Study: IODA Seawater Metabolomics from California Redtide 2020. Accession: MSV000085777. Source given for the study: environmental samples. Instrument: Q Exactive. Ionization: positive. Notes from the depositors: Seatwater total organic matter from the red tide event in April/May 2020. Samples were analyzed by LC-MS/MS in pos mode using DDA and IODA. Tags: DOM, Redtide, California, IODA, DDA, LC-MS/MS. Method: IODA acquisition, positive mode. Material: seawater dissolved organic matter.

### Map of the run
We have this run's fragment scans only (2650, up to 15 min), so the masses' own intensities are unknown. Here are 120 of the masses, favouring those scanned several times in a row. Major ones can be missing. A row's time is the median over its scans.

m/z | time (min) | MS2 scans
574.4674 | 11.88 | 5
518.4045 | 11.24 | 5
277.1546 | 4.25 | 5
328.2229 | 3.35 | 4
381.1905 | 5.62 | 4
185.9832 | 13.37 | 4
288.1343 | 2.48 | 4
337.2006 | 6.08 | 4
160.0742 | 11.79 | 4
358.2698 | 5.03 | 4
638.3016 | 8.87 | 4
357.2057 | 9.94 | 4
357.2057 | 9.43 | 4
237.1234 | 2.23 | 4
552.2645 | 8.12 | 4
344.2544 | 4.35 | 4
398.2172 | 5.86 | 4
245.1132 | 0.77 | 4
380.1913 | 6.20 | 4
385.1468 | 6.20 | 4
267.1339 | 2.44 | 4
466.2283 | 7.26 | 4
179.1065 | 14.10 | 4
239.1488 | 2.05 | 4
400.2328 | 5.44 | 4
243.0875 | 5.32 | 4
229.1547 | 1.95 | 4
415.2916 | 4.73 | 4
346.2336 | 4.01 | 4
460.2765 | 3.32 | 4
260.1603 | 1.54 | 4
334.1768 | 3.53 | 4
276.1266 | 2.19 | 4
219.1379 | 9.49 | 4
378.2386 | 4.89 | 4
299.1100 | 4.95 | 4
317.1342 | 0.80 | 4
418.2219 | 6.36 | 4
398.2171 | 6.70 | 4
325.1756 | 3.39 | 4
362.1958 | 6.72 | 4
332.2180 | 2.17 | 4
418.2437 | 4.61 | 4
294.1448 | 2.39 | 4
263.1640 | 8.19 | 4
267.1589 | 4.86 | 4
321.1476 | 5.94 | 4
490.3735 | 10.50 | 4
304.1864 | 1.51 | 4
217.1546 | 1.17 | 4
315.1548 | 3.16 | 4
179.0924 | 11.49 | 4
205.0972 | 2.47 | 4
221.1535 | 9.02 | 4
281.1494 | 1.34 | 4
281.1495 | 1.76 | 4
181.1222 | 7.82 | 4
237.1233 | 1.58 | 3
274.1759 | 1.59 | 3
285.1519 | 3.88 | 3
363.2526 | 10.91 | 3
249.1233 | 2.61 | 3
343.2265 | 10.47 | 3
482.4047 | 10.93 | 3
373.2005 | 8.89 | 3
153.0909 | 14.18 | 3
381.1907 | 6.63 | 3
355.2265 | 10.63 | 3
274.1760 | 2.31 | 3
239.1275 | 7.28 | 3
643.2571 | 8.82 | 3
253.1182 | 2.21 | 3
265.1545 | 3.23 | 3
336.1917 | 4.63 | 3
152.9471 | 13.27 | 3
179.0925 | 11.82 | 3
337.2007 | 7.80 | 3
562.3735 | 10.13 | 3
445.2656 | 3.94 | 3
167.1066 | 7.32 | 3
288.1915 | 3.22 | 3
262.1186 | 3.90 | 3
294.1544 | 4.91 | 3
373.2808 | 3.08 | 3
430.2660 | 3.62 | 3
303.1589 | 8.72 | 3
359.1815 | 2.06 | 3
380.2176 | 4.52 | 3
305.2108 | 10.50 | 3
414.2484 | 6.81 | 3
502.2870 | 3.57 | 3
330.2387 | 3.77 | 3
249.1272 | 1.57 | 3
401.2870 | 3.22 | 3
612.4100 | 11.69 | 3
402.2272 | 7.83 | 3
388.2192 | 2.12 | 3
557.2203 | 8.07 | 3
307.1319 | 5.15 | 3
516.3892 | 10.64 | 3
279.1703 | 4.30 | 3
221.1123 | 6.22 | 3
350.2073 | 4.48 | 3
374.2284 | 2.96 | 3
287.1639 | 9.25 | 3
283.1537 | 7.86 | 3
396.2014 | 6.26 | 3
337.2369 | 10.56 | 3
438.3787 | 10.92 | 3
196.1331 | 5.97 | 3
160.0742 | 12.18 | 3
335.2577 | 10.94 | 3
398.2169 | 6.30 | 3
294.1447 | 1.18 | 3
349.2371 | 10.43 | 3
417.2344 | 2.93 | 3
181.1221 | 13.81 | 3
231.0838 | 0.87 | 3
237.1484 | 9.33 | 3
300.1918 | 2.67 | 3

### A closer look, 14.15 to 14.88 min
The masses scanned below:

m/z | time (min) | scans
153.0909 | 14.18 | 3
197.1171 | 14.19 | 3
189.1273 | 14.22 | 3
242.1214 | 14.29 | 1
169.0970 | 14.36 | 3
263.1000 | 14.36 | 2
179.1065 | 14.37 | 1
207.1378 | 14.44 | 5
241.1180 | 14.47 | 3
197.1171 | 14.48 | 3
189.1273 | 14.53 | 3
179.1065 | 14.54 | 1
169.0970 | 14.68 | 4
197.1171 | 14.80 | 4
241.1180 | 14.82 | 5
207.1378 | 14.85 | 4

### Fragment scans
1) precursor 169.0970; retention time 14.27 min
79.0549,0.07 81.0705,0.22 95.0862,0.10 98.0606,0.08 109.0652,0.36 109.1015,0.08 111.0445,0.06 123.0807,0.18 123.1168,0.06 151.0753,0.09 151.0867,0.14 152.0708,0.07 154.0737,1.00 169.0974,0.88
Ion C8H13N2O2+, likely [M+H]+ of C8H12N2O2; structure open.
Fragment ions:
- m/z 79.0549 C6H7+ (C2H6N2O2 lost)
- m/z 81.0705 C6H9+ (C2H4N2O2 lost)
- m/z 95.0862 C7H11+ (CH2N2O2 lost)
- m/z 98.0606 C5H8NO+ (C3H5NO lost)
- m/z 109.0652 C7H9O+ (CH4N2O lost)
- m/z 111.0445 C6H7O2+ (C2H6N2 lost)
- m/z 151.0867 C8H11N2O+ (H2O lost)
- m/z 152.0708 C8H10NO2+ (NH3 lost)
- m/z 154.0737 C7H10N2O2+•
- m/z 169.0974 C8H13N2O2+ precursor

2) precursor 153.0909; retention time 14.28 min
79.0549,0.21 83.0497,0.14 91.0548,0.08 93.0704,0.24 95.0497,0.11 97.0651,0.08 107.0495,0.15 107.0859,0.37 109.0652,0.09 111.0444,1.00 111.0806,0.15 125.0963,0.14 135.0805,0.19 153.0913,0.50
Ion C9H13O2+, likely [M+H]+ of C9H12O2; structure open.
Candidates for C9H12O2 [M+H]+, with the chance of each:
- 2-Isopropyl-1,4-benzenediol, CC(C)c1cc(O)ccc1O: 7%
- 4-butylcyclopent-4-ene-1,3-dione, CCCCC1=CC(=O)CC1=O: 7%
- 3-butylidene-5-methylfuran-2-one, CCCC=C1C=C(C)OC1=O: 5%
- something else: 81%
Fragment ions:
- m/z 79.0549 C6H7+ (C3H6O2 lost)
- m/z 83.0497 C5H7O+ (C4H6O lost)
- m/z 91.0548 C7H7+ (C2H6O2 lost)
- m/z 93.0704 C7H9+ (C2H4O2 lost)
- m/z 95.0497 C6H7O+ (C3H6O lost)
- m/z 97.0651 C6H9O+ (C3H4O lost)
- m/z 107.0495 C7H7O+ (C2H6O lost)
- m/z 107.0859 C8H11+ (CH2O2 lost)
- m/z 109.0652 C7H9O+ (C2H4O lost)
- m/z 111.0444 C6H7O2+ (C3H6 lost)
- m/z 111.0806 C7H11O+ (C2H2O lost)
- m/z 125.0963 C8H13O+ (CO lost)
- m/z 153.0913 C9H13O2+ precursor

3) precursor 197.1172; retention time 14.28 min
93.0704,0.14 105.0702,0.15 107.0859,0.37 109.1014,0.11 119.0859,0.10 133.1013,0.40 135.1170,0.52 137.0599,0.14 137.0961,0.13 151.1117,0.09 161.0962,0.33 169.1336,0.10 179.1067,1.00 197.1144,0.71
Level 2: Loliolide | C11H16O3 | [M+H]+ | CC1(C)CC(O)CC2(C)OC(=O)C=C12.
Fragment ions:
- m/z 93.0704 C7H9+
- m/z 105.0702 C8H9+ (C3H8O3 lost)
- m/z 107.0859 C8H11+ (C3H6O3 lost)
- m/z 109.1014 C8H13+ (C3H4O3 lost)
- m/z 119.0859 C9H11+ (C2H6O3 lost)
- m/z 135.1170 C10H15+ (CH2O3 lost)
- m/z 137.0599 C8H9O2+ (C3H8O lost)
- m/z 137.0961 C9H13O+ (C2H4O2 lost)
- m/z 151.1117 C10H15O+ (CH2O2 lost)
- m/z 161.0962 C11H13O+ (2 H2O lost)
- m/z 179.1067 C11H15O2+ (H2O lost)

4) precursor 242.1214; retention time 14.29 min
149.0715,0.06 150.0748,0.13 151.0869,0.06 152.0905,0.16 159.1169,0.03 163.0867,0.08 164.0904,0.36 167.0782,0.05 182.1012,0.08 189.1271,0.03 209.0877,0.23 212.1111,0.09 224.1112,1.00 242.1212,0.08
Tentative composition C11H17N2O4+. What was isolated is the M+1 isotope of that ion.

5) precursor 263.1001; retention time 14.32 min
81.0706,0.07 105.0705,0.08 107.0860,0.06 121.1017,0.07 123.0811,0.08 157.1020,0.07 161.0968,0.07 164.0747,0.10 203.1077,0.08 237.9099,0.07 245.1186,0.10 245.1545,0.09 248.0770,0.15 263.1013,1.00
Ion C11H16N2NaO4+, likely [M+Na]+ of C11H16N2O4; structure open. Another ion of the same compound would help confirm this.
Fragment ions:
- m/z 81.0706 C6H9+
- m/z 105.0705 C8H9+
- m/z 107.0860 C8H11+
- m/z 248.0770 C10H13N2NaO4+•
- m/z 263.1013 C11H16N2NaO4+ precursor

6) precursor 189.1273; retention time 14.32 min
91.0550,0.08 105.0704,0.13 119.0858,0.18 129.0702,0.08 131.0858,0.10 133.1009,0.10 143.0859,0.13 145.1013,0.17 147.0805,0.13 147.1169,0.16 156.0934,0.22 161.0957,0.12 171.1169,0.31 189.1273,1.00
The ion is C13H17O+.
Fragment ions:
- m/z 91.0550 C7H7+ (C6H10O lost)
- m/z 105.0704 C8H9+ (C5H8O lost)
- m/z 119.0858 C9H11+ (C4H6O lost)
- m/z 129.0702 C10H9+ (C3H8O lost)
- m/z 143.0859 C11H11+ (C2H6O lost)
- m/z 147.0805 C10H11O+ (C3H6 lost)
- m/z 147.1169 C11H15+ (C2H2O lost)
- m/z 156.0934 C12H12+•
- m/z 161.0957 C11H13O+ (C2H4 lost)
- m/z 171.1169 C13H15+ (H2O lost)
- m/z 189.1273 C13H17O+ precursor

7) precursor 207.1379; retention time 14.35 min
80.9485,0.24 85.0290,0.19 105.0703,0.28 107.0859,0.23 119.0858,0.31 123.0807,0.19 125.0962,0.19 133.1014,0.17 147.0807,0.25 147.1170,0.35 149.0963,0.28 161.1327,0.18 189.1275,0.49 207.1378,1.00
Ion C13H19O2+, likely [M+H]+ of C13H18O2; structure open.
Fragment ions:
- m/z 85.0290 C4H5O2+
- m/z 105.0703 C8H9+
- m/z 107.0859 C8H11+
- m/z 119.0858 C9H11+ (C4H8O2 lost)
- m/z 125.0962 C8H13O+ (C5H6O lost)
- m/z 147.0807 C10H11O+ (C3H8O lost)
- m/z 147.1170 C11H15+ (C2H4O2 lost)
- m/z 149.0963 C10H13O+ (C3H6O lost)
- m/z 161.1327 C12H17+ (CH2O2 lost)
- m/z 189.1275 C13H17O+ (H2O lost)
- m/z 207.1378 C13H19O2+ precursor

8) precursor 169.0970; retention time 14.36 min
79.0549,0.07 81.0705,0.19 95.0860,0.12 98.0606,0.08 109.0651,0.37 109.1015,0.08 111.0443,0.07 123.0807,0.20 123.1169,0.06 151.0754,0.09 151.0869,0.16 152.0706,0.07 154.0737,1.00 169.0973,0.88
Ion C8H13N2O2+, likely [M+H]+ of C8H12N2O2; structure open.
Fragment ions:
- m/z 79.0549 C6H7+ (C2H6N2O2 lost)
- m/z 81.0705 C6H9+ (C2H4N2O2 lost)
- m/z 95.0860 C7H11+ (CH2N2O2 lost)
- m/z 98.0606 C5H8NO+ (C3H5NO lost)
- m/z 109.0651 C7H9O+ (CH4N2O lost)
- m/z 111.0443 C6H7O2+ (C2H6N2 lost)
- m/z 151.0869 C8H11N2O+ (H2O lost)
- m/z 152.0706 C8H10NO2+ (NH3 lost)
- m/z 154.0737 C7H10N2O2+•
- m/z 169.0973 C8H13N2O2+ precursor

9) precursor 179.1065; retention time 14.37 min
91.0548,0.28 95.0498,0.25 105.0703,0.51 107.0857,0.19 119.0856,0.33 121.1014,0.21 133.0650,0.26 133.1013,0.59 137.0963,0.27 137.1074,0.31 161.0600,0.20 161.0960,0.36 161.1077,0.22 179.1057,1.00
The ion is C11H15O2+.
Fragment ions:
- m/z 91.0548 C7H7+ (C4H8O2 lost)
- m/z 95.0498 C6H7O+ (C5H8O lost)
- m/z 105.0703 C8H9+ (C3H6O2 lost)
- m/z 107.0857 C8H11+ (C3H4O2 lost)
- m/z 119.0856 C9H11+ (C2H4O2 lost)
- m/z 133.0650 C9H9O+ (C2H6O lost)
- m/z 137.0963 C9H13O+ (C2H2O lost)
- m/z 161.0960 C11H13O+ (H2O lost)
- m/z 179.1057 C11H15O2+ precursor

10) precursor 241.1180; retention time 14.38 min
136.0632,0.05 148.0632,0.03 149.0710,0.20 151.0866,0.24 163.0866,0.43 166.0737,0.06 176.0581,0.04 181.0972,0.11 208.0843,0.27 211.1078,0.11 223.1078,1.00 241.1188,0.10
Ion C11H17N2O4+, likely [M+H]+ of C11H16N2O4; structure open. Class: Benzene and substituted derivatives.
Fragment ions:
- m/z 149.0710 C8H9N2O+ (C3H8O3 lost)
- m/z 151.0866 C8H11N2O+ (C3H6O3 lost)
- m/z 163.0866 C9H11N2O+ (C2H6O3 lost)
- m/z 181.0972 C9H13N2O2+ (C2H4O2 lost)
- m/z 208.0843 C10H12N2O3+•
- m/z 211.1078 C10H15N2O3+ (CH2O lost)
- m/z 223.1078 C11H15N2O3+ (H2O lost)
- m/z 241.1188 C11H17N2O4+ precursor

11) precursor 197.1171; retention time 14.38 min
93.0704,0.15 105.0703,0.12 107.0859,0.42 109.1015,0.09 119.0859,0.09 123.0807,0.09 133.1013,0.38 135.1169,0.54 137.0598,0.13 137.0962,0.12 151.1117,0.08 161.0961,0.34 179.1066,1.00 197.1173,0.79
Neutral formula C11H16O3 ([M+H]+); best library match Loliolide, SMILES CC1(C)CC(O)CC2(C)OC(=O)C=C12.
Fragment ions:
- m/z 93.0704 C7H9+
- m/z 105.0703 C8H9+ (C3H8O3 lost)
- m/z 107.0859 C8H11+ (C3H6O3 lost)
- m/z 109.1015 C8H13+ (C3H4O3 lost)
- m/z 119.0859 C9H11+ (C2H6O3 lost)
- m/z 135.1169 C10H15+ (CH2O3 lost)
- m/z 137.0598 C8H9O2+ (C3H8O lost)
- m/z 137.0962 C9H13O+ (C2H4O2 lost)
- m/z 151.1117 C10H15O+ (CH2O2 lost)
- m/z 161.0961 C11H13O+ (2 H2O lost)
- m/z 179.1066 C11H15O2+ (H2O lost)
- m/z 197.1173 C11H17O3+ precursor

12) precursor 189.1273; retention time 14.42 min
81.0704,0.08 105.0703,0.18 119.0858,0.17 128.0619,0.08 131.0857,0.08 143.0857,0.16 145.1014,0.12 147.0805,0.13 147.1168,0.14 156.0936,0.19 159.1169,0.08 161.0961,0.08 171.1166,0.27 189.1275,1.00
The ion is C13H17O+.
Fragment ions:
- m/z 81.0704 C6H9+
- m/z 105.0703 C8H9+ (C5H8O lost)
- m/z 119.0858 C9H11+ (C4H6O lost)
- m/z 128.0619 C10H8+•
- m/z 143.0857 C11H11+ (C2H6O lost)
- m/z 147.0805 C10H11O+ (C3H6 lost)
- m/z 147.1168 C11H15+ (C2H2O lost)
- m/z 156.0936 C12H12+•
- m/z 159.1169 C12H15+ (CH2O lost)
- m/z 161.0961 C11H13O+ (C2H4 lost)
- m/z 171.1166 C13H15+ (H2O lost)
- m/z 189.1275 C13H17O+ precursor

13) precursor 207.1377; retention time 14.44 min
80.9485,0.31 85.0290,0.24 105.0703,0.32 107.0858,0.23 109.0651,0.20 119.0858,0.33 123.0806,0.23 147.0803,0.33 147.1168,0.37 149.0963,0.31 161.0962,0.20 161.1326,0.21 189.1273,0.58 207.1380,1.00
Ion C13H19O2+, likely [M+H]+ of C13H18O2; structure open.
Candidates for C13H18O2 [M+H]+, with the chance of each:
- 4-Oxo-b-ionone, CC(=O)C=CC1=C(C)C(=O)CCC1(C)C: 7%
- CC1=CCC2(O1)C(C)=CC(=O)CC2(C)C: 6%
- 3,5,5-trimethyl-4-[(E)-3-oxobut-1-enyl]cyclohex-3-en-1-one, CC(=O)C=CC1=C(C)CC(=O)CC1(C)C: 5%
- something else: 82%
Fragment ions:
- m/z 85.0290 C4H5O2+
- m/z 105.0703 C8H9+
- m/z 107.0858 C8H11+
- m/z 109.0651 C7H9O+ (C6H10O lost)
- m/z 119.0858 C9H11+ (C4H8O2 lost)
- m/z 147.0803 C10H11O+ (C3H8O lost)
- m/z 147.1168 C11H15+ (C2H4O2 lost)
- m/z 149.0963 C10H13O+ (C3H6O lost)
- m/z 161.0962 C11H13O+ (C2H6O lost)
- m/z 161.1326 C12H17+ (CH2O2 lost)
- m/z 189.1273 C13H17O+ (H2O lost)
- m/z 207.1380 C13H19O2+ precursor

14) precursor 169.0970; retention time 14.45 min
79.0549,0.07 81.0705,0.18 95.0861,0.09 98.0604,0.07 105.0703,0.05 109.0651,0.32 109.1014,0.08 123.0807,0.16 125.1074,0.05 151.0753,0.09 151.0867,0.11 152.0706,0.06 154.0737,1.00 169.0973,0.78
Ion C8H13N2O2+, likely [M+H]+ of C8H12N2O2; structure open.
Fragment ions:
- m/z 79.0549 C6H7+ (C2H6N2O2 lost)
- m/z 81.0705 C6H9+ (C2H4N2O2 lost)
- m/z 95.0861 C7H11+ (CH2N2O2 lost)
- m/z 98.0604 C5H8NO+ (C3H5NO lost)
- m/z 109.0651 C7H9O+ (CH4N2O lost)
- m/z 125.1074 C7H13N2+ (CO2 lost)
- m/z 151.0867 C8H11N2O+ (H2O lost)
- m/z 152.0706 C8H10NO2+ (NH3 lost)
- m/z 154.0737 C7H10N2O2+•
- m/z 169.0973 C8H13N2O2+ precursor

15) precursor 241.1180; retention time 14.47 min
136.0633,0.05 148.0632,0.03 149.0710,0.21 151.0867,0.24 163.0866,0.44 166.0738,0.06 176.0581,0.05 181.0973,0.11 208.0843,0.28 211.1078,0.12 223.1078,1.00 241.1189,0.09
Ion C11H17N2O4+, likely [M+H]+ of C11H16N2O4; structure open.
Fragment ions:
- m/z 149.0710 C8H9N2O+ (C3H8O3 lost)
- m/z 151.0867 C8H11N2O+ (C3H6O3 lost)
- m/z 163.0866 C9H11N2O+ (C2H6O3 lost)
- m/z 181.0973 C9H13N2O2+ (C2H4O2 lost)
- m/z 208.0843 C10H12N2O3+•
- m/z 211.1078 C10H15N2O3+ (CH2O lost)
- m/z 223.1078 C11H15N2O3+ (H2O lost)
- m/z 241.1189 C11H17N2O4+ precursor

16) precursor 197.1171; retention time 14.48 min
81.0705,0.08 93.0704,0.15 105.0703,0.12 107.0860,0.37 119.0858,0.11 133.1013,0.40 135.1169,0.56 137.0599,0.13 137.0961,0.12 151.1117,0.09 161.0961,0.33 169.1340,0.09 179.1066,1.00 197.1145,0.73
[M+H]+ of Loliolide (C11H16O3); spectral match. CC1(C)CC(O)CC2(C)OC(=O)C=C12.
Fragment ions:
- m/z 81.0705 C6H9+
- m/z 93.0704 C7H9+
- m/z 105.0703 C8H9+ (C3H8O3 lost)
- m/z 107.0860 C8H11+ (C3H6O3 lost)
- m/z 119.0858 C9H11+ (C2H6O3 lost)
- m/z 135.1169 C10H15+ (CH2O3 lost)
- m/z 137.0599 C8H9O2+ (C3H8O lost)
- m/z 137.0961 C9H13O+ (C2H4O2 lost)
- m/z 151.1117 C10H15O+ (CH2O2 lost)
- m/z 161.0961 C11H13O+ (2 H2O lost)
- m/z 179.1066 C11H15O2+ (H2O lost)

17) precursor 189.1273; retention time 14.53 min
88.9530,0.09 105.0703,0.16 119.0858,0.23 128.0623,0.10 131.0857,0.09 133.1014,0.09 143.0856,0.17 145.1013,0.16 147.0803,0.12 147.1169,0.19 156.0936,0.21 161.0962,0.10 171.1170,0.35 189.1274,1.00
The ion is C13H17O+.
Fragment ions:
- m/z 105.0703 C8H9+ (C5H8O lost)
- m/z 119.0858 C9H11+ (C4H6O lost)
- m/z 128.0623 C10H8+•
- m/z 143.0856 C11H11+ (C2H6O lost)
- m/z 147.0803 C10H11O+ (C3H6 lost)
- m/z 147.1169 C11H15+ (C2H2O lost)
- m/z 156.0936 C12H12+•
- m/z 161.0962 C11H13O+ (C2H4 lost)
- m/z 171.1170 C13H15+ (H2O lost)
- m/z 189.1274 C13H17O+ precursor

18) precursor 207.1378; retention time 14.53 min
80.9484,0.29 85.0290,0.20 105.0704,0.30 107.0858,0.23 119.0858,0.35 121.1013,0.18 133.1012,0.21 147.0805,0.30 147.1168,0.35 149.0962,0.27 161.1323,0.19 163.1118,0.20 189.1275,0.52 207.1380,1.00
The ion is C13H19O2+.
Fragment ions:
- m/z 85.0290 C4H5O2+
- m/z 105.0704 C8H9+
- m/z 107.0858 C8H11+
- m/z 119.0858 C9H11+ (C4H8O2 lost)
- m/z 147.0805 C10H11O+ (C3H8O lost)
- m/z 147.1168 C11H15+ (C2H4O2 lost)
- m/z 149.0962 C10H13O+ (C3H6O lost)
- m/z 161.1323 C12H17+ (CH2O2 lost)
- m/z 163.1118 C11H15O+ (C2H4O lost)
- m/z 189.1275 C13H17O+ (H2O lost)
- m/z 207.1380 C13H19O2+ precursor

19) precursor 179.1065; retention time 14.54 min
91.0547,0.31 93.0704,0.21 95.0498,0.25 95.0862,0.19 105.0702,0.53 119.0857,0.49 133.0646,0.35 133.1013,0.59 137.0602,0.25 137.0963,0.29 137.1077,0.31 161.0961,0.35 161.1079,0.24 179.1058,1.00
Ion C11H15O2+, likely [M+H]+ of C11H14O2; structure open.
Candidates, with the chance of each:
- Loliolide, CC1(C)CC(O)CC2(C)OC(=O)C=C12 as [M+H-H2O]+: 19%
- 4a,7-dimethyl-6,8a-dihydro-5H-chromen-2-one, CC1=CC2OC(=O)C=CC2(C)CC1 as [M+H]+: 4%
- something else: 77%
Fragment ions:
- m/z 91.0547 C7H7+ (C4H8O2 lost)
- m/z 93.0704 C7H9+ (C4H6O2 lost)
- m/z 95.0498 C6H7O+ (C5H8O lost)
- m/z 95.0862 C7H11+ (C4H4O2 lost)
- m/z 105.0702 C8H9+ (C3H6O2 lost)
- m/z 119.0857 C9H11+ (C2H4O2 lost)
- m/z 133.0646 C9H9O+ (C2H6O lost)
- m/z 137.0602 C8H9O2+ (C3H6 lost)
- m/z 137.0963 C9H13O+ (C2H2O lost)
- m/z 161.0961 C11H13O+ (H2O lost)
- m/z 179.1058 C11H15O2+ precursor

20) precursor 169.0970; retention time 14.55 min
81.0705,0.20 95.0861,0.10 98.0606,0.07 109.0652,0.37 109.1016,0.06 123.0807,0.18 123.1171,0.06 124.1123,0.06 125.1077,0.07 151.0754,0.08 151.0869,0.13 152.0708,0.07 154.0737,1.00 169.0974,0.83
Ion C8H13N2O2+, likely [M+H]+ of C8H12N2O2; structure open.
Fragment ions:
- m/z 81.0705 C6H9+ (C2H4N2O2 lost)
- m/z 95.0861 C7H11+ (CH2N2O2 lost)
- m/z 98.0606 C5H8NO+ (C3H5NO lost)
- m/z 109.0652 C7H9O+ (CH4N2O lost)
- m/z 125.1077 C7H13N2+ (CO2 lost)
- m/z 151.0869 C8H11N2O+ (H2O lost)
- m/z 152.0708 C8H10NO2+ (NH3 lost)
- m/z 154.0737 C7H10N2O2+•
- m/z 169.0974 C8H13N2O2+ precursor

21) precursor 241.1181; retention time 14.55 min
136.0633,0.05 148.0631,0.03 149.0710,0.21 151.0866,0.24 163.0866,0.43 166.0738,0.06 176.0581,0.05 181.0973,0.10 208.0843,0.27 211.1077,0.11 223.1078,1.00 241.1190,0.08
Ion C11H17N2O4+, likely [M+H]+ of C11H16N2O4; structure open.
Fragment ions:
- m/z 149.0710 C8H9N2O+ (C3H8O3 lost)
- m/z 151.0866 C8H11N2O+ (C3H6O3 lost)
- m/z 163.0866 C9H11N2O+ (C2H6O3 lost)
- m/z 181.0973 C9H13N2O2+ (C2H4O2 lost)
- m/z 208.0843 C10H12N2O3+•
- m/z 211.1077 C10H15N2O3+ (CH2O lost)
- m/z 223.1078 C11H15N2O3+ (H2O lost)
- m/z 241.1190 C11H17N2O4+ precursor

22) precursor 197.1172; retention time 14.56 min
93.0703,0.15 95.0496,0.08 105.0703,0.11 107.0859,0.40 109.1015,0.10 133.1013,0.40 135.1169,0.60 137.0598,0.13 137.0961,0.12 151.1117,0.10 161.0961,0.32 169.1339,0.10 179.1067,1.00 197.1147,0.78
C11H16O3, seen as [M+H]+. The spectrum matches Loliolide, CC1(C)CC(O)CC2(C)OC(=O)C=C12 (MSI level 2).
Fragment ions:
- m/z 93.0703 C7H9+
- m/z 95.0496 C6H7O+
- m/z 105.0703 C8H9+ (C3H8O3 lost)
- m/z 107.0859 C8H11+ (C3H6O3 lost)
- m/z 109.1015 C8H13+ (C3H4O3 lost)
- m/z 135.1169 C10H15+ (CH2O3 lost)
- m/z 137.0598 C8H9O2+ (C3H8O lost)
- m/z 137.0961 C9H13O+ (C2H4O2 lost)
- m/z 151.1117 C10H15O+ (CH2O2 lost)
- m/z 161.0961 C11H13O+ (2 H2O lost)
- m/z 179.1067 C11H15O2+ (H2O lost)

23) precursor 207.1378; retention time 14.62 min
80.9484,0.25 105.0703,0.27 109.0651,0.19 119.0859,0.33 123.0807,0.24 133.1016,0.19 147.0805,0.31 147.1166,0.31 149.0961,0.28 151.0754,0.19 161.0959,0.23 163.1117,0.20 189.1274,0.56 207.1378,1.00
Ion C13H19O2+, likely [M+H]+ of C13H18O2; structure open.
Candidates for C13H18O2 [M+H]+, with the chance of each:
- 4-Oxo-b-ionone, CC(=O)C=CC1=C(C)C(=O)CCC1(C)C: 7%
- CC1=CCC2(O1)C(C)=CC(=O)CC2(C)C: 6%
- 3,5,5-trimethyl-4-[(E)-3-oxobut-1-enyl]cyclohex-3-en-1-one, CC(=O)C=CC1=C(C)CC(=O)CC1(C)C: 5%
- something else: 82%
Fragment ions:
- m/z 105.0703 C8H9+
- m/z 109.0651 C7H9O+ (C6H10O lost)
- m/z 119.0859 C9H11+ (C4H8O2 lost)
- m/z 147.0805 C10H11O+ (C3H8O lost)
- m/z 147.1166 C11H15+ (C2H4O2 lost)
- m/z 149.0961 C10H13O+ (C3H6O lost)
- m/z 151.0754 C9H11O2+ (C4H8 lost)
- m/z 161.0959 C11H13O+ (C2H6O lost)
- m/z 163.1117 C11H15O+ (C2H4O lost)
- m/z 189.1274 C13H17O+ (H2O lost)
- m/z 207.1378 C13H19O2+ precursor

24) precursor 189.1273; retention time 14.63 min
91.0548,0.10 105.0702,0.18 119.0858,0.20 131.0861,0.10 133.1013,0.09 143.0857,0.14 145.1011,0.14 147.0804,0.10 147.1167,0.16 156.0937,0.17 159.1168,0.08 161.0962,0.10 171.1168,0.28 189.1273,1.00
The ion is C13H17O+.
Fragment ions:
- m/z 91.0548 C7H7+ (C6H10O lost)
- m/z 105.0702 C8H9+ (C5H8O lost)
- m/z 119.0858 C9H11+ (C4H6O lost)
- m/z 143.0857 C11H11+ (C2H6O lost)
- m/z 147.0804 C10H11O+ (C3H6 lost)
- m/z 147.1167 C11H15+ (C2H2O lost)
- m/z 156.0937 C12H12+•
- m/z 159.1168 C12H15+ (CH2O lost)
- m/z 161.0962 C11H13O+ (C2H4 lost)
- m/z 171.1168 C13H15+ (H2O lost)
- m/z 189.1273 C13H17O+ precursor

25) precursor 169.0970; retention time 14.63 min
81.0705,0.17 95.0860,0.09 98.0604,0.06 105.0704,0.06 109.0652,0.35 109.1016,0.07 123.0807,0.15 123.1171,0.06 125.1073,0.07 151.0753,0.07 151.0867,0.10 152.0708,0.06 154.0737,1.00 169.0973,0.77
Ion C8H13N2O2+, likely [M+H]+ of C8H12N2O2; structure open.
Fragment ions:
- m/z 81.0705 C6H9+ (C2H4N2O2 lost)
- m/z 95.0860 C7H11+ (CH2N2O2 lost)
- m/z 98.0604 C5H8NO+ (C3H5NO lost)
- m/z 109.0652 C7H9O+ (CH4N2O lost)
- m/z 125.1073 C7H13N2+ (CO2 lost)
- m/z 151.0867 C8H11N2O+ (H2O lost)
- m/z 152.0708 C8H10NO2+ (NH3 lost)
- m/z 154.0737 C7H10N2O2+•
- m/z 169.0973 C8H13N2O2+ precursor

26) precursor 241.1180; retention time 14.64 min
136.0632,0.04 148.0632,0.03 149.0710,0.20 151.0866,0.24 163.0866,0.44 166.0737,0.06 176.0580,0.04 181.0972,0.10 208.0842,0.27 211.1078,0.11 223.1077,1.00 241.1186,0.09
Ion C11H17N2O4+, likely [M+H]+ of C11H16N2O4; structure open. Class: Benzene and substituted derivatives.
Fragment ions:
- m/z 149.0710 C8H9N2O+ (C3H8O3 lost)
- m/z 151.0866 C8H11N2O+ (C3H6O3 lost)
- m/z 163.0866 C9H11N2O+ (C2H6O3 lost)
- m/z 181.0972 C9H13N2O2+ (C2H4O2 lost)
- m/z 208.0842 C10H12N2O3+•
- m/z 211.1078 C10H15N2O3+ (CH2O lost)
- m/z 223.1077 C11H15N2O3+ (H2O lost)
- m/z 241.1186 C11H17N2O4+ precursor

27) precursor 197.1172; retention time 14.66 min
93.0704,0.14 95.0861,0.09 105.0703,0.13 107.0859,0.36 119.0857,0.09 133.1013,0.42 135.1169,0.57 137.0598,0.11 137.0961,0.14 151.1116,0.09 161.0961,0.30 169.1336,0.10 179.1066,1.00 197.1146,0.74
Level 2: Loliolide | C11H16O3 | [M+H]+ | CC1(C)CC(O)CC2(C)OC(=O)C=C12.
Fragment ions:
- m/z 93.0704 C7H9+
- m/z 95.0861 C7H11+
- m/z 105.0703 C8H9+ (C3H8O3 lost)
- m/z 107.0859 C8H11+ (C3H6O3 lost)
- m/z 119.0857 C9H11+ (C2H6O3 lost)
- m/z 135.1169 C10H15+ (CH2O3 lost)
- m/z 137.0598 C8H9O2+ (C3H8O lost)
- m/z 137.0961 C9H13O+ (C2H4O2 lost)
- m/z 151.1116 C10H15O+ (CH2O2 lost)
- m/z 161.0961 C11H13O+ (2 H2O lost)
- m/z 179.1066 C11H15O2+ (H2O lost)

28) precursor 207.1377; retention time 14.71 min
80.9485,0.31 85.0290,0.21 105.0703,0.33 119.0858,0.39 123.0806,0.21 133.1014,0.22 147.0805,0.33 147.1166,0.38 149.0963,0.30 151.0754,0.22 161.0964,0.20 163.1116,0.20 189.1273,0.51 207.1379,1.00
The ion is C13H19O2+.
Fragment ions:
- m/z 85.0290 C4H5O2+
- m/z 105.0703 C8H9+
- m/z 119.0858 C9H11+ (C4H8O2 lost)
- m/z 147.0805 C10H11O+ (C3H8O lost)
- m/z 147.1166 C11H15+ (C2H4O2 lost)
- m/z 149.0963 C10H13O+ (C3H6O lost)
- m/z 151.0754 C9H11O2+ (C4H8 lost)
- m/z 161.0964 C11H13O+ (C2H6O lost)
- m/z 163.1116 C11H15O+ (C2H4O lost)
- m/z 189.1273 C13H17O+ (H2O lost)
- m/z 207.1379 C13H19O2+ precursor

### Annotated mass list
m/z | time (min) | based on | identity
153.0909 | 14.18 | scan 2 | probably C9H12O2 [M+H]+
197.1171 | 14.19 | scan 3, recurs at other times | putatively Loliolide, C11H16O3 [M+H]+ (perhaps background, or a peak's tail)
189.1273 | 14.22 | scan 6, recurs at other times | C13H17O+ (perhaps background, or a peak's tail)
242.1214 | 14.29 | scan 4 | perhaps an isotope peak of C11H17N2O4+
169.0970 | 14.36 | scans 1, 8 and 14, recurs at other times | probably C8H12N2O2 [M+H]+ (perhaps background, or a peak's tail)
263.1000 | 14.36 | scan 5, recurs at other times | probably C11H16N2O4 [M+Na]+ (perhaps background, or a peak's tail)
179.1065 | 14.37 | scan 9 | C11H15O2+
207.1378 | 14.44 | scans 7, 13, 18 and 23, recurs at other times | probably C13H18O2 [M+H]+ (perhaps background, or a peak's tail)
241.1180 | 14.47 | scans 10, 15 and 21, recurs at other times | probably C11H16N2O4 [M+H]+ (perhaps background, or a peak's tail)
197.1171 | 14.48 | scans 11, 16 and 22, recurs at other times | putatively Loliolide, C11H16O3 [M+H]+ (perhaps background, or a peak's tail)
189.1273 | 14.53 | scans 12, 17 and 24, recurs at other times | C13H17O+ (perhaps background, or a peak's tail)
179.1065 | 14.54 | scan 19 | probably C11H14O2 [M+H]+
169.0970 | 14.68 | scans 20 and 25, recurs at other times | probably C8H12N2O2 [M+H]+ (perhaps background, or a peak's tail)
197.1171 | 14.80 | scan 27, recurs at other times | putatively Loliolide, C11H16O3 [M+H]+ (perhaps background, or a peak's tail)
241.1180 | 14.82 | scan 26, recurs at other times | probably C11H16N2O4 [M+H]+ (perhaps background, or a peak's tail)
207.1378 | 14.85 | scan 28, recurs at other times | C13H19O2+ (perhaps background, or a peak's tail)